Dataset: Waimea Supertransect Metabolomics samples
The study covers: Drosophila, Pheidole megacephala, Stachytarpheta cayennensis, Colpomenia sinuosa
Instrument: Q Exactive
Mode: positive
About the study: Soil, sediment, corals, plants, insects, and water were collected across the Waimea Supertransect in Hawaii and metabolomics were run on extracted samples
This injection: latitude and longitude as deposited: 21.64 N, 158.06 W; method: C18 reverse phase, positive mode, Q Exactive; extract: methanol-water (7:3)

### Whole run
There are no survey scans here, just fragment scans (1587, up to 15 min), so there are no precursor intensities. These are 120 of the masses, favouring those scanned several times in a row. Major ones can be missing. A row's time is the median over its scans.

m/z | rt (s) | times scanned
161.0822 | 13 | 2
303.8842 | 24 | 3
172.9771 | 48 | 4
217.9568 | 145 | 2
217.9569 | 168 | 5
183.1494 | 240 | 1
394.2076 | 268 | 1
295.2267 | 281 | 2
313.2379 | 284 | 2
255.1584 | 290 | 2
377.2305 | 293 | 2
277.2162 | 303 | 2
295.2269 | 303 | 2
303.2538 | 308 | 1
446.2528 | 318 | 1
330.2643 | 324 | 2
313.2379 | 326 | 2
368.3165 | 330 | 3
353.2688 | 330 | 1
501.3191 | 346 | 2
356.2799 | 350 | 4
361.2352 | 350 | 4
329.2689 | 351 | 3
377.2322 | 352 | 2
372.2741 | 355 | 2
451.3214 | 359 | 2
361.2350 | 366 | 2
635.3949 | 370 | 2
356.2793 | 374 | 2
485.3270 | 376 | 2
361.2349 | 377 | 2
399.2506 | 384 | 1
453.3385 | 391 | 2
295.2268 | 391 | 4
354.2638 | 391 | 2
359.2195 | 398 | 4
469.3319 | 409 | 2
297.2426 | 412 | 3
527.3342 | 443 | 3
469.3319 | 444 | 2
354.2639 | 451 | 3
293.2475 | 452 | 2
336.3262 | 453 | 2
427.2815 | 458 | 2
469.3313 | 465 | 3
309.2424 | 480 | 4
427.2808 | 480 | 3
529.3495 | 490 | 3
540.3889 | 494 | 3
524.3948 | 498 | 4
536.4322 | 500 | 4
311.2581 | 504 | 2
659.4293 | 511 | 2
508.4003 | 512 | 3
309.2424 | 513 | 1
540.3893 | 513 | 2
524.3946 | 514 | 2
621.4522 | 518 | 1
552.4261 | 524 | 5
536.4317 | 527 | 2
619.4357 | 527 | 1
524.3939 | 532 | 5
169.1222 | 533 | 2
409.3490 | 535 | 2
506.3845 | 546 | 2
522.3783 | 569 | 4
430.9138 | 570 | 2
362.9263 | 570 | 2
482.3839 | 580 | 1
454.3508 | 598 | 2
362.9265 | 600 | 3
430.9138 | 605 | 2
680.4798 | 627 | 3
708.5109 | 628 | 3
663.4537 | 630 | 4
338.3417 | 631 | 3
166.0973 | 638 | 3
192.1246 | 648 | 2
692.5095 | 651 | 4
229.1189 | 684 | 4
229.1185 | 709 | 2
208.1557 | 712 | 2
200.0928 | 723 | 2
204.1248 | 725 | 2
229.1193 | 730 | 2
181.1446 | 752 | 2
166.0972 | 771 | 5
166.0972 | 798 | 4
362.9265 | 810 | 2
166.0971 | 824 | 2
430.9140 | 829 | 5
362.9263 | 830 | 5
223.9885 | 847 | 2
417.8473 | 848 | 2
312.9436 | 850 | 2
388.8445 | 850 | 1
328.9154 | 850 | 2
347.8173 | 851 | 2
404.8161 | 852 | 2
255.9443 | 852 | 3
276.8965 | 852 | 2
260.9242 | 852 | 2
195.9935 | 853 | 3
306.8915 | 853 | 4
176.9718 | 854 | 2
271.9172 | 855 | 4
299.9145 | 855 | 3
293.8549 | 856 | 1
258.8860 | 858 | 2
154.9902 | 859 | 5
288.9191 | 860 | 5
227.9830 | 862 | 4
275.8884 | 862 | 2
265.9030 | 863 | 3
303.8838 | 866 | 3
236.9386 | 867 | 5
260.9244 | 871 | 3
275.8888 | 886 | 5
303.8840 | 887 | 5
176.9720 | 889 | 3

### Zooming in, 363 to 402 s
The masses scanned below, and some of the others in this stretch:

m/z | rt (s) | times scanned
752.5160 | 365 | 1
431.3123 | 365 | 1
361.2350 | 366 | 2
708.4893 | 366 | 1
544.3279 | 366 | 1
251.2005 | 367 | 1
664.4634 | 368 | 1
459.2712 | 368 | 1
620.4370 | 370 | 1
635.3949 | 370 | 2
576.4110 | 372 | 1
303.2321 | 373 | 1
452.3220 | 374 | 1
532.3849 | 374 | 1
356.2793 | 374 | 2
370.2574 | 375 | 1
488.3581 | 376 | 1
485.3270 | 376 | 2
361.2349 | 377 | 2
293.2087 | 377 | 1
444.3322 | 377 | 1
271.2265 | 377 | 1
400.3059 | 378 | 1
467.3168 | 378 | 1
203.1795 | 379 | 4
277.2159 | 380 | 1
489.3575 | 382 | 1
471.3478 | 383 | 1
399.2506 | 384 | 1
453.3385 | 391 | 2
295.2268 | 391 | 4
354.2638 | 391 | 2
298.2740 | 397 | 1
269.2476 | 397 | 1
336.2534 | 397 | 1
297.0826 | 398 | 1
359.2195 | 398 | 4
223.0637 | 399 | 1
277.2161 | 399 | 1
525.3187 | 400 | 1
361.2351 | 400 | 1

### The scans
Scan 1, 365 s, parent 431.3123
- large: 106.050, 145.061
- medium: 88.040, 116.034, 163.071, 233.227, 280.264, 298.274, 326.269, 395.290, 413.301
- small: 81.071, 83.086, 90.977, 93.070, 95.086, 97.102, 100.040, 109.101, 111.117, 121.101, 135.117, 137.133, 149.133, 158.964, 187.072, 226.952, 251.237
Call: Ion C22H43N2O6+, likely [M+H]+ of C22H42N2O6; structure open.
Peaks: m/z 88.040 C3H6NO2+; m/z 97.102 C7H13+; m/z 106.050 C3H8NO3+; m/z 116.034 C4H6NO3+; m/z 121.101 C9H13+; m/z 145.061 C5H9N2O3+; m/z 163.071 C5H11N2O4+; m/z 187.072 C7H11N2O4+; m/z 233.227 C17H29+; m/z 251.237 C17H31O+; m/z 280.264 C18H34NO+; m/z 298.274 C18H36NO2+; m/z 326.269 C19H36NO3+; m/z 395.290 C22H39N2O4+ loss of 2 H2O; m/z 413.301 C22H41N2O5+ loss of H2O

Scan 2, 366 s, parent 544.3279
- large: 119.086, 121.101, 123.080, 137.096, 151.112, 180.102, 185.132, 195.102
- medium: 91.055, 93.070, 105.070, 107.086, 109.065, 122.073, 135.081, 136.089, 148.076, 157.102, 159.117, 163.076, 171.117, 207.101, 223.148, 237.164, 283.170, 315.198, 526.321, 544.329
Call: Ion formula probably C31H46NO7+.
Peaks: m/z 91.055 C7H7+; m/z 93.070 C7H9+; m/z 105.070 C8H9+; m/z 107.086 C8H11+; m/z 109.065 C7H9O+; m/z 119.086 C9H11+; m/z 121.101 C9H13+; m/z 122.073 C8H10O+•; m/z 123.080 C8H11O+; m/z 135.081 C9H11O+; m/z 136.089 C9H12O+•; m/z 137.096 C9H13O+; m/z 148.076 C9H10NO+; m/z 151.112 C10H15O+; m/z 157.102 C12H13+; m/z 159.117 C12H15+; m/z 163.076 C10H11O2+; m/z 171.117 C13H15+; m/z 180.102 C10H14NO2+; m/z 185.132 C14H17+; m/z 195.102 C11H15O3+; m/z 223.148 C17H19+; m/z 237.164 C18H21+; m/z 283.170 C19H23O2+; m/z 544.329 C31H46NO7+ (precursor)

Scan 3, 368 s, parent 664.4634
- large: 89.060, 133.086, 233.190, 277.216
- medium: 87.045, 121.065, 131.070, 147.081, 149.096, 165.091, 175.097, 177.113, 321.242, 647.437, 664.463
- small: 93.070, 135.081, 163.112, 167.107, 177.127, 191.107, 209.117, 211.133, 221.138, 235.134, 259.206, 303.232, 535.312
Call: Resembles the [M+NH4]+ spectrum of Nonoxynol-9 (CCCCCCCCCc1ccc(OCCOCCOCCOCCOCCOCCOCCOCCOCCO)cc1, m/z 634.4525); the precursor differs by +CH2O. Formula C34H62O11, [M+NH4]+. Treat the relationship as a lead only.
Peaks: m/z 87.045 C4H7O2+; m/z 89.060 C4H9O2+; m/z 93.070 C7H9+; m/z 121.065 C8H9O+; m/z 131.070 C6H11O3+; m/z 133.086 C6H13O3+; m/z 135.081 C9H11O+; m/z 147.081 C10H11O+; m/z 149.096 C10H13O+; m/z 163.112 C11H15O+; m/z 165.091 C10H13O2+; m/z 175.097 C8H15O4+; m/z 177.113 C8H17O4+; m/z 191.107 C12H15O2+; m/z 209.117 C12H17O3+; m/z 211.133 C12H19O3+; m/z 277.216 C18H29O2+; m/z 303.232 C20H31O2+; m/z 321.242 C20H33O3+; m/z 647.437 C34H63O11+ loss of NH3; m/z 664.463 C34H66NO11+ (precursor)

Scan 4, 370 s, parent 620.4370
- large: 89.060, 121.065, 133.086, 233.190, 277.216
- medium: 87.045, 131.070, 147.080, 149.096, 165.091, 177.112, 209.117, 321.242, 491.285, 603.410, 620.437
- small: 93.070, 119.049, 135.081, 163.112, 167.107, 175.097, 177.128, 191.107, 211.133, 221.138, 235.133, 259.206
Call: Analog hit: Nonoxynol-9 | CCCCCCCCCc1ccc(OCCOCCOCCOCCOCCOCCOCCOCCOCCO)cc1 | [M+NH4]+ | delta -14.0157 | -CH2. That gives C32H58O10 ([M+NH4]+). Reads as one CH2 fewer (demethylated form or lower homolog). The link is tentative.
Peaks: m/z 87.045 C4H7O2+; m/z 89.060 C4H9O2+; m/z 93.070 C7H9+; m/z 119.049 C8H7O+; m/z 121.065 C8H9O+; m/z 131.070 C6H11O3+; m/z 133.086 C6H13O3+; m/z 135.081 C9H11O+; m/z 147.080 C10H11O+; m/z 149.096 C10H13O+; m/z 163.112 C11H15O+; m/z 165.091 C10H13O2+; m/z 175.097 C8H15O4+; m/z 177.112 C8H17O4+; m/z 191.107 C12H15O2+; m/z 209.117 C12H17O3+; m/z 211.133 C12H19O3+; m/z 221.138 C10H21O5+; m/z 233.190 C16H25O+; m/z 259.206 C18H27O+; m/z 277.216 C18H29O2+; m/z 321.242 C20H33O3+; m/z 491.285 C24H43O10+; m/z 603.410 C32H59O10+ loss of NH3; m/z 620.437 C32H62NO10+ (precursor)

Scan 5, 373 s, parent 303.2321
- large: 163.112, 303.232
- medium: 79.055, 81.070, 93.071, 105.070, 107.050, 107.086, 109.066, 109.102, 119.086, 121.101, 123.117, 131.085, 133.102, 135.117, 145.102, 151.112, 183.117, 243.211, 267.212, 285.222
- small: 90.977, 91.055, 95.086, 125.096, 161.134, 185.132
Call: Ion formula C20H31O2+; adduct and structure open.
Peaks: m/z 79.055 C6H7+; m/z 81.070 C6H9+; m/z 91.055 C7H7+; m/z 93.071 C7H9+; m/z 95.086 C7H11+; m/z 105.070 C8H9+; m/z 107.050 C7H7O+; m/z 107.086 C8H11+; m/z 109.066 C7H9O+; m/z 109.102 C8H13+; m/z 119.086 C9H11+; m/z 121.101 C9H13+; m/z 123.117 C9H15+; m/z 125.096 C8H13O+; m/z 131.085 C10H11+; m/z 133.102 C10H13+; m/z 135.117 C10H15+; m/z 145.102 C11H13+; m/z 151.112 C10H15O+; m/z 161.134 C12H17+; m/z 163.112 C11H15O+; m/z 243.211 C18H27+ loss of C2H4O2; m/z 267.212 C20H27+ loss of 2 H2O; m/z 285.222 C20H29O+ loss of H2O; m/z 303.232 C20H31O2+ (precursor)

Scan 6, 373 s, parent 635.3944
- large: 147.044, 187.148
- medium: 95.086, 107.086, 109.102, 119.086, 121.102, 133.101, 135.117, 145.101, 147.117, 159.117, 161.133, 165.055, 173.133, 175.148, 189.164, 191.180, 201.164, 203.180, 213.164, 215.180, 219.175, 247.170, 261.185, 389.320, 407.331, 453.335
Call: Ion C39H55O7+, likely [M+H]+ of C39H54O7; structure open.
Peaks: m/z 95.086 C7H11+; m/z 107.086 C8H11+; m/z 109.102 C8H13+; m/z 119.086 C9H11+; m/z 121.102 C9H13+; m/z 133.101 C10H13+; m/z 135.117 C10H15+; m/z 145.101 C11H13+; m/z 147.044 C9H7O2+; m/z 147.117 C11H15+; m/z 159.117 C12H15+; m/z 161.133 C12H17+; m/z 165.055 C9H9O3+; m/z 173.133 C13H17+; m/z 175.148 C13H19+; m/z 187.148 C14H19+; m/z 189.164 C14H21+; m/z 191.180 C14H23+; m/z 201.164 C15H21+; m/z 203.180 C15H23+; m/z 213.164 C16H21+; m/z 215.180 C16H23+; m/z 219.175 C15H23O+; m/z 247.170 C16H23O2+; m/z 261.185 C17H25O2+; m/z 389.320 C29H41+; m/z 407.331 C29H43O+; m/z 453.335 C30H45O3+

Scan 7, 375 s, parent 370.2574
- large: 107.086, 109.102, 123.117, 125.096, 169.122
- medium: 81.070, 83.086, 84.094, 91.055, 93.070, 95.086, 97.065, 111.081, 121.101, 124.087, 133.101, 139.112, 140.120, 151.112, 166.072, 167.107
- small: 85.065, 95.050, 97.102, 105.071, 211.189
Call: Ion formula probably C20H36NO5+. This scan alone may not settle the call.
Peaks: m/z 81.070 C6H9+; m/z 83.086 C6H11+; m/z 85.065 C5H9O+; m/z 91.055 C7H7+; m/z 93.070 C7H9+; m/z 95.086 C7H11+; m/z 97.065 C6H9O+; m/z 97.102 C7H13+; m/z 105.071 C8H9+; m/z 107.086 C8H11+; m/z 109.102 C8H13+; m/z 111.081 C7H11O+; m/z 121.101 C9H13+; m/z 123.117 C9H15+; m/z 125.096 C8H13O+; m/z 133.101 C10H13+; m/z 139.112 C9H15O+; m/z 151.112 C10H15O+; m/z 166.072 C5H12NO5+; m/z 167.107 C10H15O2+; m/z 169.122 C10H17O2+

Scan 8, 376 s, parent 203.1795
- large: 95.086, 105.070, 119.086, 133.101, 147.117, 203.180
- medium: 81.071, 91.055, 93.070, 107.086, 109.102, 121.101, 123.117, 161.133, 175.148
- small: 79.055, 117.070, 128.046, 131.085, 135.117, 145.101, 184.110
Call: Ion formula C15H23+; adduct and structure open.
Peaks: m/z 79.055 C6H7+; m/z 81.071 C6H9+; m/z 91.055 C7H7+; m/z 93.070 C7H9+; m/z 95.086 C7H11+; m/z 105.070 C8H9+ loss of C7H14; m/z 107.086 C8H11+ loss of C7H12; m/z 109.102 C8H13+ loss of C7H10; m/z 119.086 C9H11+ loss of C6H12; m/z 121.101 C9H13+ loss of C6H10; m/z 123.117 C9H15+ loss of C6H8; m/z 133.101 C10H13+ loss of C5H10; m/z 147.117 C11H15+ loss of C4H8; m/z 161.133 C12H17+ loss of C3H6; m/z 175.148 C13H19+ loss of C2H4; m/z 203.180 C15H23+ (precursor)

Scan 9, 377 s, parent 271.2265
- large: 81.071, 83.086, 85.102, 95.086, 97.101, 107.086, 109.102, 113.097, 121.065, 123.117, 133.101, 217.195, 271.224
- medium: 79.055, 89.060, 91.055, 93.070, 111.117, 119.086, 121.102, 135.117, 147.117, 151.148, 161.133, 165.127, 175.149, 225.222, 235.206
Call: Ion C16H31O3+, likely [M+H]+ of C16H30O3; structure open.
Peaks: m/z 79.055 C6H7+; m/z 81.071 C6H9+; m/z 83.086 C6H11+; m/z 85.102 C6H13+; m/z 91.055 C7H7+; m/z 93.070 C7H9+; m/z 95.086 C7H11+; m/z 97.101 C7H13+; m/z 107.086 C8H11+; m/z 109.102 C8H13+; m/z 111.117 C8H15+; m/z 113.097 C7H13O+; m/z 119.086 C9H11+; m/z 121.065 C8H9O+; m/z 121.102 C9H13+; m/z 123.117 C9H15+; m/z 133.101 C10H13+; m/z 135.117 C10H15+; m/z 147.117 C11H15+; m/z 151.148 C11H19+; m/z 175.149 C13H19+; m/z 217.195 C16H25+ loss of 3 H2O; m/z 225.222 C15H29O+ loss of CH2O2; m/z 235.206 C16H27O+ loss of 2 H2O
Chance of each structure for C16H30O3 [M+H]+: 10-keto palmitic acid, CCCCCCC(=O)CCCCCCCCC(=O)O: 0.27; none of these: 0.73

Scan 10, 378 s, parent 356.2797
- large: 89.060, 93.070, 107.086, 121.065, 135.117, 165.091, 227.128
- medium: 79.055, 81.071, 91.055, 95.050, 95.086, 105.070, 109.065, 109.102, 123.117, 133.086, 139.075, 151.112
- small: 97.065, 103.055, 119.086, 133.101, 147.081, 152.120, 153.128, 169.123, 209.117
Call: Ion formula C20H38NO4+; adduct and structure open.
Peaks: m/z 79.055 C6H7+; m/z 81.071 C6H9+; m/z 91.055 C7H7+; m/z 93.070 C7H9+; m/z 95.050 C6H7O+; m/z 95.086 C7H11+; m/z 105.070 C8H9+; m/z 107.086 C8H11+; m/z 109.065 C7H9O+; m/z 109.102 C8H13+; m/z 119.086 C9H11+; m/z 121.065 C8H9O+; m/z 123.117 C9H15+; m/z 135.117 C10H15+; m/z 139.075 C8H11O2+; m/z 147.081 C10H11O+; m/z 151.112 C10H15O+; m/z 165.091 C10H13O2+; m/z 169.123 C10H17O2+; m/z 227.128 C12H19O4+

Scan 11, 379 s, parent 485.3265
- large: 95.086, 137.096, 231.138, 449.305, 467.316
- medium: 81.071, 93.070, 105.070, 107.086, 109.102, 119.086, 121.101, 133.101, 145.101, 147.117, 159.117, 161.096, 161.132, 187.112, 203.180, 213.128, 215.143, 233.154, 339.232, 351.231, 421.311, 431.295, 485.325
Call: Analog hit: a known compound | CC(=CCCC(CO)C1CCC2(C)C3=C(CCC12C)C1(C)CCC(=O)C(C)(C)C1CC3)C(=O)O | [M+H]+ | delta +13.9793 | +O -H2. That gives C30H44O5 ([M+H]+). The formula is firmer than the structure.
Peaks: m/z 81.071 C6H9+; m/z 93.070 C7H9+; m/z 95.086 C7H11+; m/z 105.070 C8H9+; m/z 107.086 C8H11+; m/z 109.102 C8H13+; m/z 119.086 C9H11+; m/z 121.101 C9H13+; m/z 133.101 C10H13+; m/z 137.096 C9H13O+; m/z 145.101 C11H13+; m/z 147.117 C11H15+; m/z 159.117 C12H15+; m/z 161.096 C11H13O+; m/z 161.132 C12H17+; m/z 187.112 C13H15O+; m/z 203.180 C15H23+; m/z 215.143 C15H19O+; m/z 231.138 C15H19O2+; m/z 233.154 C15H21O2+; m/z 421.311 C29H41O2+ loss of CH2O2 + H2O; m/z 431.295 C30H39O2+ loss of 3 H2O; m/z 449.305 C30H41O3+ loss of 2 H2O; m/z 467.316 C30H43O4+ loss of H2O; m/z 485.325 C30H45O5+ (precursor)

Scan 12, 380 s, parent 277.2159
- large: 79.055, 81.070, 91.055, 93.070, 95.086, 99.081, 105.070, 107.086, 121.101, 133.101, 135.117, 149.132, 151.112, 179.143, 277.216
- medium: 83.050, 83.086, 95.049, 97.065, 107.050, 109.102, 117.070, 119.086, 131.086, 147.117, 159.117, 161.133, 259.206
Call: Ion formula C18H29O2+; adduct and structure open.
Peaks: m/z 79.055 C6H7+; m/z 81.070 C6H9+; m/z 83.050 C5H7O+; m/z 83.086 C6H11+; m/z 91.055 C7H7+; m/z 93.070 C7H9+; m/z 95.049 C6H7O+; m/z 95.086 C7H11+; m/z 97.065 C6H9O+; m/z 99.081 C6H11O+; m/z 105.070 C8H9+; m/z 107.050 C7H7O+; m/z 107.086 C8H11+; m/z 109.102 C8H13+; m/z 117.070 C9H9+; m/z 119.086 C9H11+; m/z 121.101 C9H13+; m/z 131.086 C10H11+; m/z 133.101 C10H13+; m/z 135.117 C10H15+; m/z 147.117 C11H15+; m/z 149.132 C11H17+; m/z 151.112 C10H15O+; m/z 159.117 C12H15+; m/z 161.133 C12H17+; m/z 179.143 C12H19O+ loss of C6H10O; m/z 259.206 C18H27O+ loss of H2O; m/z 277.216 C18H29O2+ (precursor)

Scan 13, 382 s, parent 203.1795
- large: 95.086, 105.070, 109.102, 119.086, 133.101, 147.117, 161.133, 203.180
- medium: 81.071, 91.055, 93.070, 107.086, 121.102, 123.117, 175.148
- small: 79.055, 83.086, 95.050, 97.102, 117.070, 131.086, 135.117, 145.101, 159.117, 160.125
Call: Ion formula C15H23+; adduct and structure open.
Peaks: m/z 79.055 C6H7+; m/z 81.071 C6H9+; m/z 91.055 C7H7+; m/z 93.070 C7H9+; m/z 95.086 C7H11+; m/z 105.070 C8H9+ loss of C7H14; m/z 107.086 C8H11+ loss of C7H12; m/z 109.102 C8H13+ loss of C7H10; m/z 119.086 C9H11+ loss of C6H12; m/z 121.102 C9H13+ loss of C6H10; m/z 123.117 C9H15+ loss of C6H8; m/z 133.101 C10H13+ loss of C5H10; m/z 147.117 C11H15+ loss of C4H8; m/z 161.133 C12H17+ loss of C3H6; m/z 175.148 C13H19+ loss of C2H4; m/z 203.180 C15H23+ (precursor)

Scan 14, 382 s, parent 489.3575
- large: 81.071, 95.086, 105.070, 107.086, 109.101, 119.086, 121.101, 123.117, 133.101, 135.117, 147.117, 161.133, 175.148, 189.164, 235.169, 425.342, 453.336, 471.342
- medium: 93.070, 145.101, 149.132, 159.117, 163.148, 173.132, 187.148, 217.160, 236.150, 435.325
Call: Level 3: related to the [M+H]+ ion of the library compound, CC(=CCCC(C)C1CCC2(C)C3=CCC4C(C)(C)C(=O)CCC4(C)C3CCC12C)C(=O)O, with +H2O2 (+34.0055 Da). Likely C30H48O5, observed as [M+H]+. The scaffold is a hypothesis.
Peaks: m/z 81.071 C6H9+; m/z 93.070 C7H9+; m/z 95.086 C7H11+; m/z 105.070 C8H9+; m/z 107.086 C8H11+; m/z 109.101 C8H13+; m/z 119.086 C9H11+; m/z 121.101 C9H13+; m/z 123.117 C9H15+; m/z 133.101 C10H13+; m/z 135.117 C10H15+; m/z 145.101 C11H13+; m/z 147.117 C11H15+; m/z 149.132 C11H17+; m/z 159.117 C12H15+; m/z 161.133 C12H17+; m/z 163.148 C12H19+; m/z 173.132 C13H17+; m/z 175.148 C13H19+; m/z 187.148 C14H19+; m/z 189.164 C14H21+; m/z 235.169 C15H23O2+

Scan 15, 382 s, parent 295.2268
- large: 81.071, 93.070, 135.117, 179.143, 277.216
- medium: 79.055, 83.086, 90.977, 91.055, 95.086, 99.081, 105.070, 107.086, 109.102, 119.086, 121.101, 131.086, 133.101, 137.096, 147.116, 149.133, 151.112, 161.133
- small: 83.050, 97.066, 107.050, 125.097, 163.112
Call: FA 18:3;O, C18H30O3, [M+H]+ (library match). The places of the oxygens and of any double bond are not determined.
Peaks: m/z 79.055 C6H7+; m/z 81.071 C6H9+; m/z 83.050 C5H7O+; m/z 83.086 C6H11+; m/z 91.055 C7H7+; m/z 93.070 C7H9+; m/z 95.086 C7H11+; m/z 97.066 C6H9O+; m/z 99.081 C6H11O+; m/z 105.070 C8H9+; m/z 107.050 C7H7O+; m/z 107.086 C8H11+; m/z 109.102 C8H13+; m/z 119.086 C9H11+; m/z 121.101 C9H13+; m/z 131.086 C10H11+; m/z 133.101 C10H13+; m/z 135.117 C10H15+; m/z 137.096 C9H13O+; m/z 147.116 C11H15+; m/z 149.133 C11H17+; m/z 151.112 C10H15O+; m/z 161.133 C12H17+; m/z 163.112 C11H15O+; m/z 179.143 C12H19O+; m/z 277.216 C18H29O2+ loss of H2O

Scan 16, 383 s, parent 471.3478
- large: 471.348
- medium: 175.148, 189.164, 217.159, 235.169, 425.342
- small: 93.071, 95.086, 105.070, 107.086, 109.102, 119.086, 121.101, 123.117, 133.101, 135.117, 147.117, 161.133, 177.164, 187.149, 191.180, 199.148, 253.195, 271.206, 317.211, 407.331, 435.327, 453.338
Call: [M+H]+ of C30H46O4. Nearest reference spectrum enoxolone, CC1(C(=O)O)CCC2(C)CCC3(C)C(=CC(=O)C4C5(C)CCC(O)C(C)(C)C5CCC43C)C2C1; the fit is partial, so an isomer is as likely. Could also be CC1(C(=O)O)CCC2(C)CCC3(C)C(=C2C1)CC(=O)C1C2(C)CCC(O)C(C)(C)C2CCC13C.
Peaks: m/z 93.071 C7H9+; m/z 95.086 C7H11+; m/z 107.086 C8H11+; m/z 109.102 C8H13+; m/z 119.086 C9H11+; m/z 121.101 C9H13+; m/z 123.117 C9H15+; m/z 133.101 C10H13+; m/z 135.117 C10H15+; m/z 147.117 C11H15+; m/z 161.133 C12H17+; m/z 175.148 C13H19+; m/z 177.164 C13H21+; m/z 189.164 C14H21+; m/z 191.180 C14H23+; m/z 199.148 C15H19+; m/z 217.159 C15H21O+; m/z 235.169 C15H23O2+; m/z 253.195 C19H25+; m/z 271.206 C19H27O+; m/z 317.211 C20H29O3+; m/z 407.331 C29H43O+ loss of CH2O2 + H2O; m/z 425.342 C29H45O2+ loss of CH2O2; m/z 453.338 C30H45O3+ loss of H2O; m/z 471.348 C30H47O4+ (precursor)

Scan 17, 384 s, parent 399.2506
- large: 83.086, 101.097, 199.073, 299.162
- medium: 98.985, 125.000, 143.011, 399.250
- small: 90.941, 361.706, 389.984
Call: [M+H]+ of Tri(butoxyethyl)phosphate (C18H39O7P); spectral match. O(CCOCCCC)P(=O)(OCCOCCCC)OCCOCCCC. Class: Organic phosphoric acids and derivatives.
Peaks: m/z 83.086 C6H11+; m/z 98.985 H4O4P+; m/z 101.097 C6H13O+ (*CCOCCCC); m/z 125.000 C2H6O4P+; m/z 143.011 C2H8O5P+; m/z 199.073 C6H16O5P+; m/z 299.162 C12H28O6P+ (*OP(=O)(OCCOCCCC)OCCOCCCC); m/z 399.250 C18H40O7P+ (precursor)

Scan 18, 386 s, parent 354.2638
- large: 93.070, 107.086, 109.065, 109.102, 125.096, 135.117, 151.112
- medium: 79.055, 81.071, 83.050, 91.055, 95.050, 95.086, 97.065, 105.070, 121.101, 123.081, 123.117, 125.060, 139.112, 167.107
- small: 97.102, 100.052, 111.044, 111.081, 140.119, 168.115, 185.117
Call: Ion C20H36NO4+, likely [M+NH4]+ of C20H32O4; structure open.
Peaks: m/z 79.055 C6H7+; m/z 81.071 C6H9+; m/z 83.050 C5H7O+; m/z 91.055 C7H7+; m/z 93.070 C7H9+; m/z 95.050 C6H7O+; m/z 95.086 C7H11+; m/z 97.065 C6H9O+; m/z 105.070 C8H9+; m/z 107.086 C8H11+; m/z 109.065 C7H9O+; m/z 109.102 C8H13+; m/z 121.101 C9H13+; m/z 123.081 C8H11O+; m/z 123.117 C9H15+; m/z 125.060 C7H9O2+; m/z 125.096 C8H13O+; m/z 135.117 C10H15+; m/z 139.112 C9H15O+; m/z 151.112 C10H15O+; m/z 167.107 C10H15O2+

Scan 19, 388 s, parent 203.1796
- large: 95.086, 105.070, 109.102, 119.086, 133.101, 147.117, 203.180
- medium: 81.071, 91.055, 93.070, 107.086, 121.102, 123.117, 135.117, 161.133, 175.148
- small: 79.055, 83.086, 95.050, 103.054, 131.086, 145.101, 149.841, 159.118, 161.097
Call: Ion formula C15H23+; adduct and structure open.
Peaks: m/z 79.055 C6H7+; m/z 81.071 C6H9+; m/z 91.055 C7H7+; m/z 93.070 C7H9+; m/z 95.086 C7H11+; m/z 105.070 C8H9+ loss of C7H14; m/z 107.086 C8H11+ loss of C7H12; m/z 109.102 C8H13+ loss of C7H10; m/z 119.086 C9H11+ loss of C6H12; m/z 121.102 C9H13+ loss of C6H10; m/z 123.117 C9H15+ loss of C6H8; m/z 133.101 C10H13+ loss of C5H10; m/z 135.117 C10H15+ loss of C5H8; m/z 145.101 C11H13+ loss of C4H10; m/z 147.117 C11H15+ loss of C4H8; m/z 161.133 C12H17+ loss of C3H6; m/z 175.148 C13H19+ loss of C2H4; m/z 203.180 C15H23+ (precursor)

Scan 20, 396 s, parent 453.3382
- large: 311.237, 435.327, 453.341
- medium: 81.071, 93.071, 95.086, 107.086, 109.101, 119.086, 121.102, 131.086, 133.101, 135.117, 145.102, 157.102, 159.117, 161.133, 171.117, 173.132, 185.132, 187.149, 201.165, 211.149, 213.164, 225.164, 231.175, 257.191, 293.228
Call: Level 2: C30H46O4 | [M+H-H2O]+ | CC(=CCCC(CO)C1CCC2(C)C3=C(CCC12C)C1(C)CCC(=O)C(C)(C)C1CC3)C(=O)O Regioisomers cannot be ruled out by MS2.
Peaks: m/z 81.071 C6H9+; m/z 93.071 C7H9+; m/z 95.086 C7H11+; m/z 107.086 C8H11+; m/z 109.101 C8H13+; m/z 119.086 C9H11+; m/z 121.102 C9H13+; m/z 131.086 C10H11+; m/z 133.101 C10H13+; m/z 135.117 C10H15+; m/z 145.102 C11H13+; m/z 157.102 C12H13+; m/z 159.117 C12H15+; m/z 161.133 C12H17+; m/z 171.117 C13H15+; m/z 173.132 C13H17+; m/z 185.132 C14H17+; m/z 187.149 C14H19+; m/z 201.165 C15H21+; m/z 213.164 C16H21+; m/z 225.164 C17H21+; m/z 231.175 C16H23O+; m/z 257.191 C18H25O+; m/z 293.228 C22H29+; m/z 311.237 C22H31O+; m/z 435.327 C30H43O2+ loss of H2O; m/z 453.341 C30H45O3+ (precursor)

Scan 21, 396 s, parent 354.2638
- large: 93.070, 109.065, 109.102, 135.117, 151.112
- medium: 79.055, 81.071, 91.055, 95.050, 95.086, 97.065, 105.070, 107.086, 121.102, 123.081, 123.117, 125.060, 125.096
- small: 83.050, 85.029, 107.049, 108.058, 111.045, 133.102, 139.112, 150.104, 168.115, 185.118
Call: Ion C20H36NO4+, likely [M+NH4]+ of C20H32O4; structure open.
Peaks: m/z 79.055 C6H7+; m/z 81.071 C6H9+; m/z 91.055 C7H7+; m/z 93.070 C7H9+; m/z 95.050 C6H7O+; m/z 95.086 C7H11+; m/z 97.065 C6H9O+; m/z 105.070 C8H9+; m/z 107.086 C8H11+; m/z 109.065 C7H9O+; m/z 109.102 C8H13+; m/z 121.102 C9H13+; m/z 123.081 C8H11O+; m/z 123.117 C9H15+; m/z 125.060 C7H9O2+; m/z 125.096 C8H13O+; m/z 135.117 C10H15+; m/z 151.112 C10H15O+

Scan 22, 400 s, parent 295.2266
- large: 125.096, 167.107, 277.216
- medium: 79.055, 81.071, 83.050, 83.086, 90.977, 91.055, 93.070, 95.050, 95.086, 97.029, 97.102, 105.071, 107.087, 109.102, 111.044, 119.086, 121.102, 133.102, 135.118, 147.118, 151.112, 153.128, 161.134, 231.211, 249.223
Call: Ion C18H31O3+, likely [M+H]+ of C18H30O3; structure open.
Peaks: m/z 79.055 C6H7+; m/z 81.071 C6H9+; m/z 83.050 C5H7O+; m/z 83.086 C6H11+; m/z 91.055 C7H7+; m/z 93.070 C7H9+; m/z 95.050 C6H7O+; m/z 95.086 C7H11+; m/z 97.029 C5H5O2+; m/z 97.102 C7H13+; m/z 105.071 C8H9+; m/z 107.087 C8H11+; m/z 109.102 C8H13+; m/z 111.044 C6H7O2+; m/z 119.086 C9H11+; m/z 121.102 C9H13+; m/z 125.096 C8H13O+; m/z 133.102 C10H13+; m/z 135.118 C10H15+; m/z 147.118 C11H15+; m/z 151.112 C10H15O+; m/z 153.128 C10H17O+; m/z 161.134 C12H17+; m/z 167.107 C10H15O2+; m/z 231.211 C17H27+ loss of CH2O2 + H2O; m/z 277.216 C18H29O2+ loss of H2O

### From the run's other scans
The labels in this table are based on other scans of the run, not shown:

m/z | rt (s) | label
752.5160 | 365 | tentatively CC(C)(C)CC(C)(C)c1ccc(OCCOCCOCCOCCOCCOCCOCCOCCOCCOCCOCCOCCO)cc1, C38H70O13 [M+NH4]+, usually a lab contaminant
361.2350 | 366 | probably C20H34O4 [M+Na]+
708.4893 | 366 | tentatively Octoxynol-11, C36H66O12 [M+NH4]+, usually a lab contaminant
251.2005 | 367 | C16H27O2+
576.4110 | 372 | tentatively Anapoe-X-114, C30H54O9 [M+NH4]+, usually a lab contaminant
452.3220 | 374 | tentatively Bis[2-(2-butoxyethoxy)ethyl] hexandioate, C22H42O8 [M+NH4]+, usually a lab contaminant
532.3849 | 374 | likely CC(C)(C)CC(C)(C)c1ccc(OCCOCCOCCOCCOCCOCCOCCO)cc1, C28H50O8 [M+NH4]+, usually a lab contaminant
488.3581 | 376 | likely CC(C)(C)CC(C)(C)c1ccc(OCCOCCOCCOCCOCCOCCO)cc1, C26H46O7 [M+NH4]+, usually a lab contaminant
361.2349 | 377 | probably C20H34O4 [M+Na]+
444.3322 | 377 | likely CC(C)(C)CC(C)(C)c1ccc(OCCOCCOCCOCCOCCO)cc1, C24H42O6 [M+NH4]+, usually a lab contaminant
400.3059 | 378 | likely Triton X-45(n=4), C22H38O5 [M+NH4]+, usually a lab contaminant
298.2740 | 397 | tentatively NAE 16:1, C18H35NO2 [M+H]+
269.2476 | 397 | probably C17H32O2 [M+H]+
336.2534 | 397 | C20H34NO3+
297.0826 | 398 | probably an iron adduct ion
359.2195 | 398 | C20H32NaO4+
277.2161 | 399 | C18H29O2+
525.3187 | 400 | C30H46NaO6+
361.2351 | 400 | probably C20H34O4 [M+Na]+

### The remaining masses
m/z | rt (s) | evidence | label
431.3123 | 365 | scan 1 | probably C22H42N2O6 [M+H]+
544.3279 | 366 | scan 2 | tentatively C31H46NO7+
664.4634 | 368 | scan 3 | probably C34H62O11 [M+NH4]+, in a PEG-type series, so probably a contaminant
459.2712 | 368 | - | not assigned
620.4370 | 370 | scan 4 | probably C32H58O10 [M+NH4]+, in a PEG-type series, so probably a contaminant
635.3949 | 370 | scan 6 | probably C39H54O7 [M+H]+
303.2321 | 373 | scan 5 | C20H31O2+
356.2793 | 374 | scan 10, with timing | probably [M+NH4]+ of the molecule that gives 361.2349 (C20H34O4)
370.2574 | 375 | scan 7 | tentatively C20H36NO5+
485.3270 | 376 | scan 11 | probably C30H44O5 [M+H]+
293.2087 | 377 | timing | probably [M+Na]+ of the molecule that gives 271.2265 (C16H30O3)
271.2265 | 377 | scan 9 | probably C16H30O3 [M+H]+
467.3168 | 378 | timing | probably [M+H-H2O]+ of the molecule that gives 485.3270 (C30H44O5)
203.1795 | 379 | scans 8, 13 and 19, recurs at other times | C15H23+ (perhaps background, or a peak's tail)
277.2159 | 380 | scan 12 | C18H29O2+
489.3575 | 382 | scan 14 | probably C30H48O5 [M+H]+
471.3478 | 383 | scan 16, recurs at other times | tentatively enoxolone or an isomer, C30H46O4 [M+H]+ (perhaps background, or a peak's tail)
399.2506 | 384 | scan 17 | putatively Tri(butoxyethyl)phosphate, C18H39O7P [M+H]+, usually a lab contaminant
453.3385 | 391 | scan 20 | putatively CC(=CCCC(CO)C1CCC2(C)C3=C(CCC12C)C1(C)CCC(=O)C(C)(C)C1CC3)C(=O)O, C30H46O4 [M+H-H2O]+
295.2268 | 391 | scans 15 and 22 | putatively FA 18:3;O, C18H30O3 [M+H]+
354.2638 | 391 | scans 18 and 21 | probably C20H32O4 [M+NH4]+
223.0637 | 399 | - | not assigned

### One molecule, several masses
- At 376 s, 2 masses probably come from one molecule, C30H44O5: 485.3270 [M+H]+ and 467.3168 [M+H-H2O]+.
- At 377 s, 2 masses probably come from one molecule, C20H34O4: 361.2349 [M+Na]+ and 356.2793 [M+NH4]+.
- At 377 s, 2 masses probably come from one molecule, C16H30O3: 271.2265 [M+H]+ and 293.2087 [M+Na]+.